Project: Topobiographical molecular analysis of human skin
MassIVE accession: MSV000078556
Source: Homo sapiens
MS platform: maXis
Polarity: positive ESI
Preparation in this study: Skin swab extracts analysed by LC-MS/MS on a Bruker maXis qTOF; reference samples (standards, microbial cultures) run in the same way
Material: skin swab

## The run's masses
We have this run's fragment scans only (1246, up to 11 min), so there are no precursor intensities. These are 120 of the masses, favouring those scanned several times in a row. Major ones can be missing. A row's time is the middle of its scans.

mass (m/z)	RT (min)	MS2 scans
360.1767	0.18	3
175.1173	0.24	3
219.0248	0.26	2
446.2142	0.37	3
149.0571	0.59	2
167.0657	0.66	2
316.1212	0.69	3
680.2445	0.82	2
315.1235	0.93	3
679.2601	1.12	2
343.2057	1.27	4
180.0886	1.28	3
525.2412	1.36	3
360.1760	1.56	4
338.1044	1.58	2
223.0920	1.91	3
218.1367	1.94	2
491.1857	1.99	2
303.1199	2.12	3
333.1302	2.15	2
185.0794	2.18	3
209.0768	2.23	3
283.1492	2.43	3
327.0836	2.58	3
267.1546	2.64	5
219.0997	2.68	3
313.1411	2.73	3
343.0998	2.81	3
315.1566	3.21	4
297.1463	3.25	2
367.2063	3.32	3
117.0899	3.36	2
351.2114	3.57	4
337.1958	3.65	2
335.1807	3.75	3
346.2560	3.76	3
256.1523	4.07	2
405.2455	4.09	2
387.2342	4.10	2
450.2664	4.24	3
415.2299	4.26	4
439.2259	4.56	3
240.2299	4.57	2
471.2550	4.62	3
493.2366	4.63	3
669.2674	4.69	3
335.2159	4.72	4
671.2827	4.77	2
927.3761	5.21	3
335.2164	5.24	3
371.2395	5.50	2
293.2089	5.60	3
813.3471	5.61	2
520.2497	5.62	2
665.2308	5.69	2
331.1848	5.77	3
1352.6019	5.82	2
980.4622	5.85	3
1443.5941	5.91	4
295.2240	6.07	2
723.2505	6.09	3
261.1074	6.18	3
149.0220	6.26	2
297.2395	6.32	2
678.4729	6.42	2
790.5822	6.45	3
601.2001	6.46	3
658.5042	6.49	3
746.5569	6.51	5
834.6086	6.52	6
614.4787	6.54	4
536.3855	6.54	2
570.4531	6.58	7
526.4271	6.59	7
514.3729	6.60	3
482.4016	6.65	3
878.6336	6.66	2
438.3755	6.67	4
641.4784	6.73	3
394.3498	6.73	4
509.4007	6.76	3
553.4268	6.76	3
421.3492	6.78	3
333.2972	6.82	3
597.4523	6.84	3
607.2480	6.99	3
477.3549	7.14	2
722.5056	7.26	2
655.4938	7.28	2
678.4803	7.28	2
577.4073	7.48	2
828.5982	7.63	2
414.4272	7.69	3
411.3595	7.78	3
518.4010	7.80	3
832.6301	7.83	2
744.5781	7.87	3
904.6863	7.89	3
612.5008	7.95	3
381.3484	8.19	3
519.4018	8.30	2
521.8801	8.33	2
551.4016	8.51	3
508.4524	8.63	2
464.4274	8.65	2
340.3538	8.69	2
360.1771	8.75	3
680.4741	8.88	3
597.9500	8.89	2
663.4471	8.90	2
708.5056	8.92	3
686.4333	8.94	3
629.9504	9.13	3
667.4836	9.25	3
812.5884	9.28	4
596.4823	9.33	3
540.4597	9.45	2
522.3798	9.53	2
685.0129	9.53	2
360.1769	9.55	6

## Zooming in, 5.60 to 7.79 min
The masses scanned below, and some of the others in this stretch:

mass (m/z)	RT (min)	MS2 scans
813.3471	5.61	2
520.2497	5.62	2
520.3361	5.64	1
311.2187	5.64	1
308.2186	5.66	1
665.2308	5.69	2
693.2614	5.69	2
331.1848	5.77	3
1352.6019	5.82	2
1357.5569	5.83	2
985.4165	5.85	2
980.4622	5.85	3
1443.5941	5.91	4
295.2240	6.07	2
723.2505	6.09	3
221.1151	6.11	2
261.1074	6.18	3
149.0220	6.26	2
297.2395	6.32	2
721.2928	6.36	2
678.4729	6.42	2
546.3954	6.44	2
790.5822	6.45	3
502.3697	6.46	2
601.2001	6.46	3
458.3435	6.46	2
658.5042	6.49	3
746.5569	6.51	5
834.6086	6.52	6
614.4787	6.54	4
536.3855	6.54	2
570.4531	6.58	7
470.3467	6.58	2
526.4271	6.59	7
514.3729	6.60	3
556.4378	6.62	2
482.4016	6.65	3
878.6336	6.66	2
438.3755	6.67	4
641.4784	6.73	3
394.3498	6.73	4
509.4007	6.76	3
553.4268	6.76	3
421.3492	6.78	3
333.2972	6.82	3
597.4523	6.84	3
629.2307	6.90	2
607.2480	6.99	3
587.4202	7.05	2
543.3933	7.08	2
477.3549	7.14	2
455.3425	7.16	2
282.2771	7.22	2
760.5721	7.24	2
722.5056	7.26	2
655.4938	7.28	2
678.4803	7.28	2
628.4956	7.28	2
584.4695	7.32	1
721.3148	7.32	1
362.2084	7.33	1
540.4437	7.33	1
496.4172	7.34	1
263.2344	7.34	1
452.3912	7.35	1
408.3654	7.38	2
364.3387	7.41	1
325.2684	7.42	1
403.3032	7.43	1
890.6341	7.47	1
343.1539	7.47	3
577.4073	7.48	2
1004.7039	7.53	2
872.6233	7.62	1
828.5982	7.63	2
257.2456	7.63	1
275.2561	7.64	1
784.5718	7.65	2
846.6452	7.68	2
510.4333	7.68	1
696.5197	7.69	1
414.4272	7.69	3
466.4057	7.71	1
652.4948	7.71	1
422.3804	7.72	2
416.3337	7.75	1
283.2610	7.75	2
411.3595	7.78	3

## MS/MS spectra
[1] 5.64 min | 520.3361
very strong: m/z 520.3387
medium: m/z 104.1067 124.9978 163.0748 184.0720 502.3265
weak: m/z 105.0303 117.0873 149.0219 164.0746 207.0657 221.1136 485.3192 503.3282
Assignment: A weak lead: LPC 18:2, C26H50NO7P, [M+H]+. Estimated probability 0.58.
Peak assignments: 104.1067: C5H14NO+ | 124.9978: C2H6O4P+ | 149.0219: C8H5O3+ | 163.0748: C10H11O2+ | 184.0720: C5H15NO4P+ | 207.0657: C11H11O4+ | 221.1136: C13H17O3+ | 502.3265: C26H49NO6P+ loss of H2O | 520.3387: C26H51NO7P+ (precursor)

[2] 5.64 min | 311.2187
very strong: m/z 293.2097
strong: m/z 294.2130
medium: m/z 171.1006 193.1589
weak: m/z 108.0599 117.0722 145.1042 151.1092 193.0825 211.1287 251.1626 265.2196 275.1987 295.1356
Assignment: Best ion formula, uncertain: C18H31O4+. Estimated probability 0.57.
Peak assignments: 151.1092: C10H15O+ loss of C8H16O3 | 171.1006: C9H15O3+ loss of C9H16O | 193.1589: C13H21O+ loss of C5H10O3 | 251.1626: C15H23O3+ loss of C3H8O | 275.1987: C18H27O2+ loss of 2 H2O | 293.2097: C18H29O3+ loss of H2O

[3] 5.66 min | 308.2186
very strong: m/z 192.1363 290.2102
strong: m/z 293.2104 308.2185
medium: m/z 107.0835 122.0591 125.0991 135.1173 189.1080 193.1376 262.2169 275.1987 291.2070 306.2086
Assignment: Best ion formula, uncertain: C18H30NO3+. This scan alone may not settle the call. Estimated probability 0.68.
Peak assignments: 107.0835: C8H11+ | 122.0591: C7H8NO+ loss of C11H22O2 | 135.1173: C10H15+ loss of C8H15NO3 | 192.1363: C12H18NO+ loss of C6H12O2 | 262.2169: C17H28NO+ loss of CH2O2 | 290.2102: C18H28NO2+ loss of H2O | 308.2185: C18H30NO3+ (precursor)

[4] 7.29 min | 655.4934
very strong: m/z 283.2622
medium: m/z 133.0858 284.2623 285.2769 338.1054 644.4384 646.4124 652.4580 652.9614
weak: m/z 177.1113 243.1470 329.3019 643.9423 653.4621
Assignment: Best ion formula, uncertain: C34H71O11+. This scan alone may not settle the call. Estimated probability 0.73.
Peak assignments: 133.0858: C6H13O3+ | 177.1113: C8H17O4+ | 283.2622: C18H35O2+ | 285.2769: C18H37O2+ | 329.3019: C20H41O3+
Candidates for C34H70O11 [M+H]+, with the chance of each: CCCCCCCCCCCCCCOCCOCCOCCOCCOCCOCCOCCOCCOCCOCCO: 0.24 | not listed: 0.76

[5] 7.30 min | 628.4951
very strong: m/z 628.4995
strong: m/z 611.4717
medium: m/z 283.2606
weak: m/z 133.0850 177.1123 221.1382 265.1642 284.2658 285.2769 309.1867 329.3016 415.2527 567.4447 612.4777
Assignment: [M+NH4]+ of C32H66O10; a weak lead is CCCCCCCCCCCCCCOCCOCCOCCOCCOCCOCCOCCOCCOCCO or something close to it. This scan alone may not settle the call. Estimated probability 0.59.
Peak assignments: 133.0850: C6H13O3+ | 177.1123: C8H17O4+ | 221.1382: C10H21O5+ | 265.1642: C12H25O6+ | 283.2606: C18H35O2+ | 285.2769: C18H37O2+ | 329.3016: C20H41O3+ | 415.2527: C18H39O10+ | 567.4447: C30H63O9+ loss of C2H7NO | 611.4717: C32H67O10+ loss of NH3 | 628.4995: C32H70NO10+ (precursor)

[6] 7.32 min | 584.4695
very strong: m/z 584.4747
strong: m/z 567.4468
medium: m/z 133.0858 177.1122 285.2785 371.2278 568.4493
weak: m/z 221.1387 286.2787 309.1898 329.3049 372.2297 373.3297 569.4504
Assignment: [M+NH4]+ of C30H62O9; a weak lead is CCCCCCCCCCCCCCOCCOCCOCCOCCOCCOCCOCCOCCO or something close to it. Estimated probability 0.52. Class: Organooxygen compounds.
Peak assignments: 133.0858: C6H13O3+ | 177.1122: C8H17O4+ | 221.1387: C10H21O5+ | 285.2785: C18H37O2+ | 309.1898: C14H29O7+ | 371.2278: C16H35O9+ | 567.4468: C30H63O9+ loss of NH3 | 584.4747: C30H66NO9+ (precursor)

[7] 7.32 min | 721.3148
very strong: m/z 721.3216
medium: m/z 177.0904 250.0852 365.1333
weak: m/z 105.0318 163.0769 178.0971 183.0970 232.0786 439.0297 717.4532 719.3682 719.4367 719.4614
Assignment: C38H50NaO12+; most likely C38H50O12 as [M+Na]+. No structure assigned. This scan alone may not settle the call. Estimated probability 0.73.
Peak assignments: 177.0904: C11H13O2+ | 183.0970: C8H16NaO3+ | 439.0297: C19H12NaO11+ | 721.3216: C38H50NaO12+ (precursor)

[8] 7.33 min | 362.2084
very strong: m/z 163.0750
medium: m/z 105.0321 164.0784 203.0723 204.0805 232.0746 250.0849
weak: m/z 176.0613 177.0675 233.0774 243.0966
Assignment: Likely Octocrylene, CCCCC(CC)COC(=O)C(C#N)=C(c1ccccc1)c1ccccc1 (C24H27NO2, [M+H]+). Estimated probability 0.78. Class: Benzene and substituted derivatives.
Peak assignments: 105.0321: C7H5O+ | 163.0750: C10H11O2+ loss of C14H17N | 177.0675: C14H9+ loss of C10H19NO2 | 204.0805: C15H10N+ from *C(C#N)=C(c1ccccc1)c1ccccc1 | 232.0746: C16H10NO+ from *C(=O)C(C#N)=C(c1ccccc1)c1ccccc1 | 250.0849: C16H12NO2+ from *OC(=O)C(C#N)=C(c1ccccc1)c1ccccc1
Candidates for C24H27NO2 [M+H]+, with the chance of each: Octocrylene, CCCCC(CC)COC(=O)C(C#N)=C(c1ccccc1)c1ccccc1: 0.78 | octan-2-yl 2-cyano-3,3-diphenylprop-2-enoate, CCCCCCC(C)OC(=O)C(C#N)=C(c1ccccc1)c1ccccc1: 0.07 | octyl 2-cyano-3,3-diphenylprop-2-enoate, CCCCCCCCOC(=O)C(C#N)=C(c1ccccc1)c1ccccc1: 0.05 | not listed: 0.10

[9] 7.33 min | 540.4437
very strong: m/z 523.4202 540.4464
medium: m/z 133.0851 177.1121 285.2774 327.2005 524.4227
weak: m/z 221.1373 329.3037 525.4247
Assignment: [M+NH4]+ of C28H58O8; a weak lead is CCCCCCCCCCCCCCOCCOCCOCCOCCOCCOCCOCCO or something close to it. Estimated probability 0.65. Class: Organooxygen compounds.
Peak assignments: 285.2774: C18H37O2+ | 327.2005: C14H31O8+ | 523.4202: C28H59O8+ loss of NH3 | 540.4464: C28H62NO8+ (precursor)

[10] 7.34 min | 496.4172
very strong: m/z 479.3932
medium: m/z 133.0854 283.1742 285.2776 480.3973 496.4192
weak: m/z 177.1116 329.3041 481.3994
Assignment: [M+NH4]+ of C26H54O7; a weak lead is 3,6,9,12,15,18-Hexaoxadotriacontan-1-ol, CCCCCCCCCCCCCCOCCOCCOCCOCCOCCOCCO or something close to it. Estimated probability 0.66. Class: Organooxygen compounds.
Peak assignments: 283.1742: C12H27O7+ | 479.3932: C26H55O7+ loss of NH3 | 496.4192: C26H58NO7+ (precursor)

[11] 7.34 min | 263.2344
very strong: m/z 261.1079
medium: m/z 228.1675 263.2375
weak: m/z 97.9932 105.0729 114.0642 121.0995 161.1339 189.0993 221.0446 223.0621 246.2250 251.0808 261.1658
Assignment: Best ion formula, uncertain: C18H31O+. This scan alone may not settle the call. Much of the strong signal is not assigned to this ion.

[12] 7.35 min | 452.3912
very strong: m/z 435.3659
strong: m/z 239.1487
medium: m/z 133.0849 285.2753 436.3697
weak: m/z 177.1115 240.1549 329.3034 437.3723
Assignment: [M+NH4]+ of C24H50O6; a weak lead is CCCCCCCCCCCCCCOCCOCCOCCOCCOCCO or something close to it. Estimated probability 0.52. Class: Organooxygen compounds.
Peak assignments: 239.1487: C10H23O6+ | 435.3659: C24H51O6+ loss of NH3

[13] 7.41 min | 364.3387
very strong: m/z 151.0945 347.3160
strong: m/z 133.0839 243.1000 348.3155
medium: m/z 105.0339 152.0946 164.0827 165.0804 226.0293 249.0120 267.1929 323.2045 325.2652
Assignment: Best ion formula, uncertain: C20H46NO4+. This scan alone may not settle the call.

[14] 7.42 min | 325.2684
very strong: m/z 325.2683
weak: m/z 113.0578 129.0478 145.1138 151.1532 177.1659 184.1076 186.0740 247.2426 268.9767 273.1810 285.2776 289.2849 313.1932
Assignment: Best ion formula, uncertain: C18H38NaO3+. Another ion of the same compound would help confirm this.

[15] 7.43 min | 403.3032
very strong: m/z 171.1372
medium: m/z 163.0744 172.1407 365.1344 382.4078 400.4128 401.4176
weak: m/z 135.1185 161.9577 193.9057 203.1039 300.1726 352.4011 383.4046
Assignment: [M+H]+ of C22H42O6; a weak lead is Triethylene glycol bis(2-ethylhexanoate), CCCCC(CC)C(=O)OCCOCCOCCOC(=O)C(CC)CCCC or something close to it. This scan alone may not settle the call. Estimated probability 0.54.
Peak assignments: 163.0744: C10H11O2+ | 171.1372: C10H19O2+ | 203.1039: C13H15O2+
Candidates for C22H42O6 [M+H]+, with the chance of each: Triethylene glycol bis(2-ethylhexanoate), CCCCC(CC)C(=O)OCCOCCOCCOC(=O)C(CC)CCCC: 0.17 | not listed: 0.83

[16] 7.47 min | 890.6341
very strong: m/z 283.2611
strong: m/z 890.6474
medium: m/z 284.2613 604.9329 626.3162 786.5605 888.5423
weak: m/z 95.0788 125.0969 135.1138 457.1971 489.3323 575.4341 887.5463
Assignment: [M+NH4]+ of C44H88O16; a weak lead is CCCCCCCCCCCCCCCC(=O)OCCOCCOCCOCCOCCOCCOCCOCCOCCOCCOCCOCCOCCOCCO or something close to it. This scan alone may not settle the call. Estimated probability 0.61.
Peak assignments: 125.0969: C8H13O+ | 283.2611: C18H35O2+ | 489.3323: C33H45O3+

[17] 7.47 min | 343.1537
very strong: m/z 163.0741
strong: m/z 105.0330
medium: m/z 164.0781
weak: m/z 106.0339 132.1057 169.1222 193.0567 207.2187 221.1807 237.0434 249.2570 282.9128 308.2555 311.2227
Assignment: [M+H]+ of C20H22O5; best candidate, uncertain: Di(propylene glycol) dibenzoate, CC(COCC(C)OC(=O)c1ccccc1)OC(=O)c1ccccc1. Estimated probability 0.61. Class: Benzene and substituted derivatives. This scan alone may not settle the call.
Peak assignments: 105.0330: C7H5O+ | 163.0741: C10H11O2+ loss of C10H12O3 | 169.1222: C10H17O2+ loss of C10H6O3
Candidates for C20H22O5 [M+H]+, with the chance of each: Di(propylene glycol) dibenzoate, CC(COCC(C)OC(=O)c1ccccc1)OC(=O)c1ccccc1: 0.61 | 2-(2-benzoyloxypropoxy)propyl benzoate, CC(COC(=O)c1ccccc1)OCC(C)OC(=O)c1ccccc1: 0.07 | 3-(3-benzoyloxypropoxy)propyl benzoate, O=C(OCCCOCCCOC(=O)c1ccccc1)c1ccccc1: 0.06 | 2-(1-benzoyloxypropan-2-yloxy)propyl benzoate, CC(COC(=O)c1ccccc1)OC(C)COC(=O)c1ccccc1: 0.06 | not listed: 0.20

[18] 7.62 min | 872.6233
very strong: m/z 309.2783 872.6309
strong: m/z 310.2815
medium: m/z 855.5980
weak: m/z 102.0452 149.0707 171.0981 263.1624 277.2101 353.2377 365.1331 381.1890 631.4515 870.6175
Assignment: C44H90NO15+; most likely C44H86O15 as [M+NH4]+. No structure assigned. This scan alone may not settle the call. Estimated probability 0.75.
Peak assignments: 263.1624: C16H23O3+ | 309.2783: C20H37O2+ | 381.1890: C20H29O7+ | 855.5980: C44H87O15+ loss of NH3 | 872.6309: C44H90NO15+ (precursor)
Candidates for C44H86O15 [M+NH4]+, with the chance of each: CCCCCCCCC=CCCCCCCCC(=O)OCCOCCOCCOCCOCCOCCOCCOCCOCCOCCOCCOCCOCCO (in silico): 0.14 | not listed: 0.86

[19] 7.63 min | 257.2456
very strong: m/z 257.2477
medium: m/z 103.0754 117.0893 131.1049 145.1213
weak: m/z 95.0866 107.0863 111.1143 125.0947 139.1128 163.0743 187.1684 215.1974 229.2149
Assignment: Best ion formula, uncertain: C16H33O2+. Estimated probability 0.74.
Peak assignments: 95.0866: C7H11+ | 103.0754: C5H11O2+ loss of C11H22 | 107.0863: C8H11+ | 111.1143: C8H15+ loss of C8H18O2 | 117.0893: C6H13O2+ loss of C10H20 | 125.0947: C8H13O+ | 131.1049: C7H15O2+ loss of C9H18 | 139.1128: C9H15O+ | 145.1213: C8H17O2+ loss of C8H16 | 187.1684: C11H23O2+ loss of C5H10 | 215.1974: C13H27O2+ loss of C3H6 | 229.2149: C14H29O2+ loss of C2H4 | 257.2477: C16H33O2+ (precursor)
Candidates for C16H32O2 [M+H]+, with the chance of each: Methyl pentadecanoate, CCCCCCCCCCCCCCC(=O)OC: 0.11 | not listed: 0.89

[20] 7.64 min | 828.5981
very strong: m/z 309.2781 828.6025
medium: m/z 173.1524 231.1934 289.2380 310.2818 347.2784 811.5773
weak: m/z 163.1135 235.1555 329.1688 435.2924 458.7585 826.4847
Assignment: Best ion formula, uncertain: C42H86NO14+. This scan alone may not settle the call. Estimated probability 0.87.
Peak assignments: 173.1524: C10H21O2+ | 231.1934: C13H27O3+ | 309.2781: C20H37O2+ | 347.2784: C19H39O5+ | 435.2924: C22H43O8+ | 811.5773: C42H83O14+ loss of NH3 | 828.6025: C42H86NO14+ (precursor)

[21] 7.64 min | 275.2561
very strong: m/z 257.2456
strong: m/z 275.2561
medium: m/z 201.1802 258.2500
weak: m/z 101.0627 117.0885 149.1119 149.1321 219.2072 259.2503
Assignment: Best ion formula, uncertain: C16H35O3+. Another ion of the same compound would help confirm this. Estimated probability 0.74.
Peak assignments: 117.0885: C6H13O2+ loss of C10H22O | 149.1321: C11H17+ | 257.2456: C16H33O2+ loss of H2O | 275.2561: C16H35O3+ (precursor)

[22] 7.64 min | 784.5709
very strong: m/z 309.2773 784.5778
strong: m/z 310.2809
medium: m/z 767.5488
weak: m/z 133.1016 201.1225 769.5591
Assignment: C40H82NO13+; most likely C40H78O13 as [M+NH4]+. No structure assigned. Estimated probability 0.77.
Peak assignments: 133.1016: C10H13+ | 309.2773: C20H37O2+ | 767.5488: C40H79O13+ loss of NH3 | 784.5778: C40H82NO13+ (precursor)
Candidates for C40H78O13 [M+NH4]+, with the chance of each: CCCCCCCCC=CCCCCCCCC(=O)OCCOCCOCCOCCOCCOCCOCCOCCOCCOCCOCCO (in silico): 0.20 | not listed: 0.80

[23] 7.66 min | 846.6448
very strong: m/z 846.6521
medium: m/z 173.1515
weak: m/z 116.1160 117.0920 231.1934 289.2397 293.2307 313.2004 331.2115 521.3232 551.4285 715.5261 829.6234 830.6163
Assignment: Best ion formula, uncertain: C43H92NO14+. Estimated probability 0.69. Class: Organooxygen compounds. This scan alone may not settle the call.
Peak assignments: 117.0920: C6H13O2+ | 173.1515: C10H21O2+ | 231.1934: C13H27O3+ | 293.2307: C15H33O5+ | 313.2004: C17H29O5+ | 331.2115: C17H31O6+ | 715.5261: C40H75O10+ | 829.6234: C43H89O14+ loss of NH3 | 830.6163: C42H88NO14+ loss of CH4 | 846.6521: C43H92NO14+ (precursor)

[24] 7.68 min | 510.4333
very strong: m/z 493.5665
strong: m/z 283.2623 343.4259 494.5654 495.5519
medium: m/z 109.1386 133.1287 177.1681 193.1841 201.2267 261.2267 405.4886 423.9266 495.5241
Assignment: The ion is C27H60NO7+. This scan alone may not settle the call.

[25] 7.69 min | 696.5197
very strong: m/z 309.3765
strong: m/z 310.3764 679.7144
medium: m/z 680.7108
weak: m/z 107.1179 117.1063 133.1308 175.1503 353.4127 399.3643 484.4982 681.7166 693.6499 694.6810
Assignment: Best ion formula, uncertain: C36H74NO11+. This scan alone may not settle the call. Much of the strong signal is not assigned to this ion.

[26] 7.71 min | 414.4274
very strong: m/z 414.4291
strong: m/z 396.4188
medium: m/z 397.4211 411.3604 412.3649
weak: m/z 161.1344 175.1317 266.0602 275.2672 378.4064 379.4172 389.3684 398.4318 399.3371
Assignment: Best ion formula, uncertain: C26H56NO2+. This scan alone may not settle the call. Estimated probability 0.71.
Peak assignments: 378.4064: C26H52N+ loss of 2 H2O | 396.4188: C26H54NO+ loss of H2O | 414.4291: C26H56NO2+ (precursor)

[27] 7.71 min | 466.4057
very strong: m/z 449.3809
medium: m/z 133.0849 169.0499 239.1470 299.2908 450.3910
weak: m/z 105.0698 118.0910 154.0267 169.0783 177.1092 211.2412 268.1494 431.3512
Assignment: Best ion formula, uncertain: C25H56NO6+. This scan alone may not settle the call. Estimated probability 0.67.
Peak assignments: 105.0698: C8H9+ | 211.2412: C15H31+ | 239.1470: C10H23O6+ | 449.3809: C25H53O6+ loss of NH3
Candidates for C25H52O6 [M+NH4]+, with the chance of each: CCCCCCCCCCCCCCCOCCOCCOCCOCCOCCO: 0.30 | CC(C)CCCC(C)CCCC(C)CCOCCOCCOCCOCCOCCO: 0.03 | not listed: 0.67

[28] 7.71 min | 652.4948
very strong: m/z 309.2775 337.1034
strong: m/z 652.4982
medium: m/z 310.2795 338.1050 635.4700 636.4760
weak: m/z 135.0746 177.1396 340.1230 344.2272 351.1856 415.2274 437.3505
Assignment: The ion is C34H70NO10+. This scan alone may not settle the call.

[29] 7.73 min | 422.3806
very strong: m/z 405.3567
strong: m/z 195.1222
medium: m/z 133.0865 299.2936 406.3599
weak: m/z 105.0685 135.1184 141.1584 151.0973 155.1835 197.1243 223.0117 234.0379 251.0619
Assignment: Best ion formula, uncertain: C23H52NO5+. This scan alone may not settle the call. Estimated probability 0.73.
Peak assignments: 105.0685: C8H9+ | 151.0973: C6H15O4+ | 195.1222: C8H19O5+ | 405.3567: C23H49O5+ loss of NH3
Candidates for C23H48O5 [M+NH4]+, with the chance of each: 2-[2-[2-(2-pentadecoxyethoxy)ethoxy]ethoxy]ethanol, CCCCCCCCCCCCCCCOCCOCCOCCOCCO: 0.27 | not listed: 0.73

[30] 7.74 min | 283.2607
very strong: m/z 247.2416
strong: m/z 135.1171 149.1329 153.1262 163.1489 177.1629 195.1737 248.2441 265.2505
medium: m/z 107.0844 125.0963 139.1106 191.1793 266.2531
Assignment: Probably FA 18:1, C18H34O2, as [M+H]+. Estimated probability 0.73.
Peak assignments: 107.0844: C8H11+ | 125.0963: C8H13O+ loss of C10H22O | 135.1171: C10H15+ | 139.1106: C9H15O+ loss of C9H20O | 149.1329: C11H17+ | 153.1262: C10H17O+ loss of C8H18O | 195.1737: C13H23O+ loss of C5H12O | 247.2416: C18H31+ loss of 2 H2O | 265.2505: C18H33O+ loss of H2O

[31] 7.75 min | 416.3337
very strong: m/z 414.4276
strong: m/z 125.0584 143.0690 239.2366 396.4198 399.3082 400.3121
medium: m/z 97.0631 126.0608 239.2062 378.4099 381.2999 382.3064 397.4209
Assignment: Best ion formula, uncertain: C23H46NO5+. This scan alone may not settle the call. Estimated probability 0.70.
Peak assignments: 97.0631: C6H9O+ | 125.0584: C7H9O2+ | 143.0690: C7H11O3+ | 239.2366: C16H31O+ loss of C7H15NO4 | 381.2999: C23H41O4+ loss of H2O + NH3 | 399.3082: C23H43O5+ loss of NH3

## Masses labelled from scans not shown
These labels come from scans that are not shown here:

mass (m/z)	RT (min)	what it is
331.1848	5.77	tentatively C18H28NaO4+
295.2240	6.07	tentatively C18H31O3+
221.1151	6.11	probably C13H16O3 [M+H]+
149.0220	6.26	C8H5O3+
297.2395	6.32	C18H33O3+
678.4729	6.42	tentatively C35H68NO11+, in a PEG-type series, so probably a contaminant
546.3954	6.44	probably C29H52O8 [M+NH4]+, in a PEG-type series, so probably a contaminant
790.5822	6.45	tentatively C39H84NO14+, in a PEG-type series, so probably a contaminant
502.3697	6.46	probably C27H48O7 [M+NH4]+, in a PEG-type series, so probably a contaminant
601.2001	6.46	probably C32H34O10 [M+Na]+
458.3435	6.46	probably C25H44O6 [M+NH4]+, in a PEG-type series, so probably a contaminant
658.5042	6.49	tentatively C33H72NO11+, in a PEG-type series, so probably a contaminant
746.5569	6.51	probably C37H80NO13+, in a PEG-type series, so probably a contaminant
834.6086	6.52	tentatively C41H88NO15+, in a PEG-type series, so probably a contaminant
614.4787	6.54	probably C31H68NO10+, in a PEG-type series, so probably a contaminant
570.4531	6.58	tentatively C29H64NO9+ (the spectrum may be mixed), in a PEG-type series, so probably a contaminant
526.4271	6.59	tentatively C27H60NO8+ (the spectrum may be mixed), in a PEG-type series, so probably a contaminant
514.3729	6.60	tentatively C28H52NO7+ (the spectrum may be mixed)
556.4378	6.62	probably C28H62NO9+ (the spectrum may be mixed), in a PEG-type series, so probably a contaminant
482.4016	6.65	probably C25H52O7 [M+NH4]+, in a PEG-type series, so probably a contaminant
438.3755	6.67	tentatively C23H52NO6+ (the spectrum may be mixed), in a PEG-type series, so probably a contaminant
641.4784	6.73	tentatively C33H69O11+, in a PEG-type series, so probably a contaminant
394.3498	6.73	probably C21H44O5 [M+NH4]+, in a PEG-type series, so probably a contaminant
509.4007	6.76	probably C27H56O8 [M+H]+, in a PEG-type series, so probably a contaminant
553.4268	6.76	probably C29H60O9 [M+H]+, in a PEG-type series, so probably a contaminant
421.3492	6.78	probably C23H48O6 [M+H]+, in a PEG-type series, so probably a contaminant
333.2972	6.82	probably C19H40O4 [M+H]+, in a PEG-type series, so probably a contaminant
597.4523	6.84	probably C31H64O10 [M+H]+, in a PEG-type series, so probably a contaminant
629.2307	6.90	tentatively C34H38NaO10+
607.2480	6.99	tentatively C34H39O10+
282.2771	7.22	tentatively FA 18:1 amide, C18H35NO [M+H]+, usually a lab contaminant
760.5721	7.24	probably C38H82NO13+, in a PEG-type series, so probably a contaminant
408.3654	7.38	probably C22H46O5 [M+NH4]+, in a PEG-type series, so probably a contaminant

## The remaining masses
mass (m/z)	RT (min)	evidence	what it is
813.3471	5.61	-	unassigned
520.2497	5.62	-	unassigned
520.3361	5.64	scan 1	tentatively LPC 18:2, C26H50NO7P [M+H]+
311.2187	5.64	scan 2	tentatively C18H31O4+
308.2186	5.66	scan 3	tentatively C18H30NO3+
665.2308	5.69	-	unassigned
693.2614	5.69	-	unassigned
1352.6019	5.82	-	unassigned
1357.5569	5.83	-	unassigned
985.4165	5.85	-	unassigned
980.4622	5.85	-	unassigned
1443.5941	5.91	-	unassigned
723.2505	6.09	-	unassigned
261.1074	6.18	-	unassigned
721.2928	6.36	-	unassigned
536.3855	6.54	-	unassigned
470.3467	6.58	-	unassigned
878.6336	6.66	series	probably a PEG-type polymer or detergent, in a series 44.026 Da apart in neutral mass
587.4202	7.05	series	probably a PEG-type polymer or detergent, in a series 44.026 Da apart in neutral mass
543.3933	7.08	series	probably a PEG-type polymer or detergent, in a series 44.026 Da apart in neutral mass
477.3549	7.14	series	probably a PEG-type polymer or detergent, in a series 44.026 Da apart in neutral mass
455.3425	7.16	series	probably a PEG-type polymer or detergent, in a series 44.026 Da apart in neutral mass
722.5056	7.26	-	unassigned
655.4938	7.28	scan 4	tentatively C34H71O11+
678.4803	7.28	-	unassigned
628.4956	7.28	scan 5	tentatively CCCCCCCCCCCCCCOCCOCCOCCOCCOCCOCCOCCOCCOCCO or an isomer, C32H66O10 [M+NH4]+, usually a lab contaminant
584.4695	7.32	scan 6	tentatively CCCCCCCCCCCCCCOCCOCCOCCOCCOCCOCCOCCOCCO or an isomer, C30H62O9 [M+NH4]+, usually a lab contaminant
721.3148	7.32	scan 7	probably C38H50O12 [M+Na]+
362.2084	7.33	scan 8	likely Octocrylene, C24H27NO2 [M+H]+, usually a lab contaminant
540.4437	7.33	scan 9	tentatively CCCCCCCCCCCCCCOCCOCCOCCOCCOCCOCCOCCO or an isomer, C28H58O8 [M+NH4]+, usually a lab contaminant
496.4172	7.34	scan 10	tentatively 3,6,9,12,15,18-Hexaoxadotriacontan-1-ol or an isomer, C26H54O7 [M+NH4]+, usually a lab contaminant
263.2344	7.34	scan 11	tentatively C18H31O+ (the spectrum may be mixed)
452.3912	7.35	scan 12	tentatively CCCCCCCCCCCCCCOCCOCCOCCOCCOCCO or an isomer, C24H50O6 [M+NH4]+, usually a lab contaminant
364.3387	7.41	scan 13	tentatively C20H46NO4+, in a PEG-type series, so probably a contaminant
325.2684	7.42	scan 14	tentatively C18H38NaO3+
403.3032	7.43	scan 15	tentatively Triethylene glycol bis(2-ethylhexanoate) or an isomer, C22H42O6 [M+H]+, usually a lab contaminant
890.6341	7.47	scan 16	tentatively CCCCCCCCCCCCCCCC(=O)OCCOCCOCCOCCOCCOCCOCCOCCOCCOCCOCCOCCOCCOCCO or an isomer, C44H88O16 [M+NH4]+, usually a lab contaminant
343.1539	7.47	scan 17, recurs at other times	tentatively Di(propylene glycol) dibenzoate, C20H22O5 [M+H]+, usually a lab contaminant (perhaps background, or a peak's tail)
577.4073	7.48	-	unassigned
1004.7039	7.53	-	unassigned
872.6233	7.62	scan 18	probably C44H86O15 [M+NH4]+
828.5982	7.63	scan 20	tentatively C42H86NO14+
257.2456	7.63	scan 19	tentatively C16H33O2+
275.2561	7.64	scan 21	tentatively C16H35O3+
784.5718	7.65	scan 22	probably C40H78O13 [M+NH4]+
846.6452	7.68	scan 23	tentatively C43H92NO14+
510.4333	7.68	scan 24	probably C27H60NO7+
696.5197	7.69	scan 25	tentatively C36H74NO11+ (the spectrum may be mixed)
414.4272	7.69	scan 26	tentatively C26H56NO2+
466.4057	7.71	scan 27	tentatively C25H56NO6+
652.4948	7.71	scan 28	probably C34H70NO10+
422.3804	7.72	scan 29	tentatively C23H52NO5+
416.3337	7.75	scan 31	tentatively C23H46NO5+
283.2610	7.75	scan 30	likely FA 18:1, C18H34O2 [M+H]+
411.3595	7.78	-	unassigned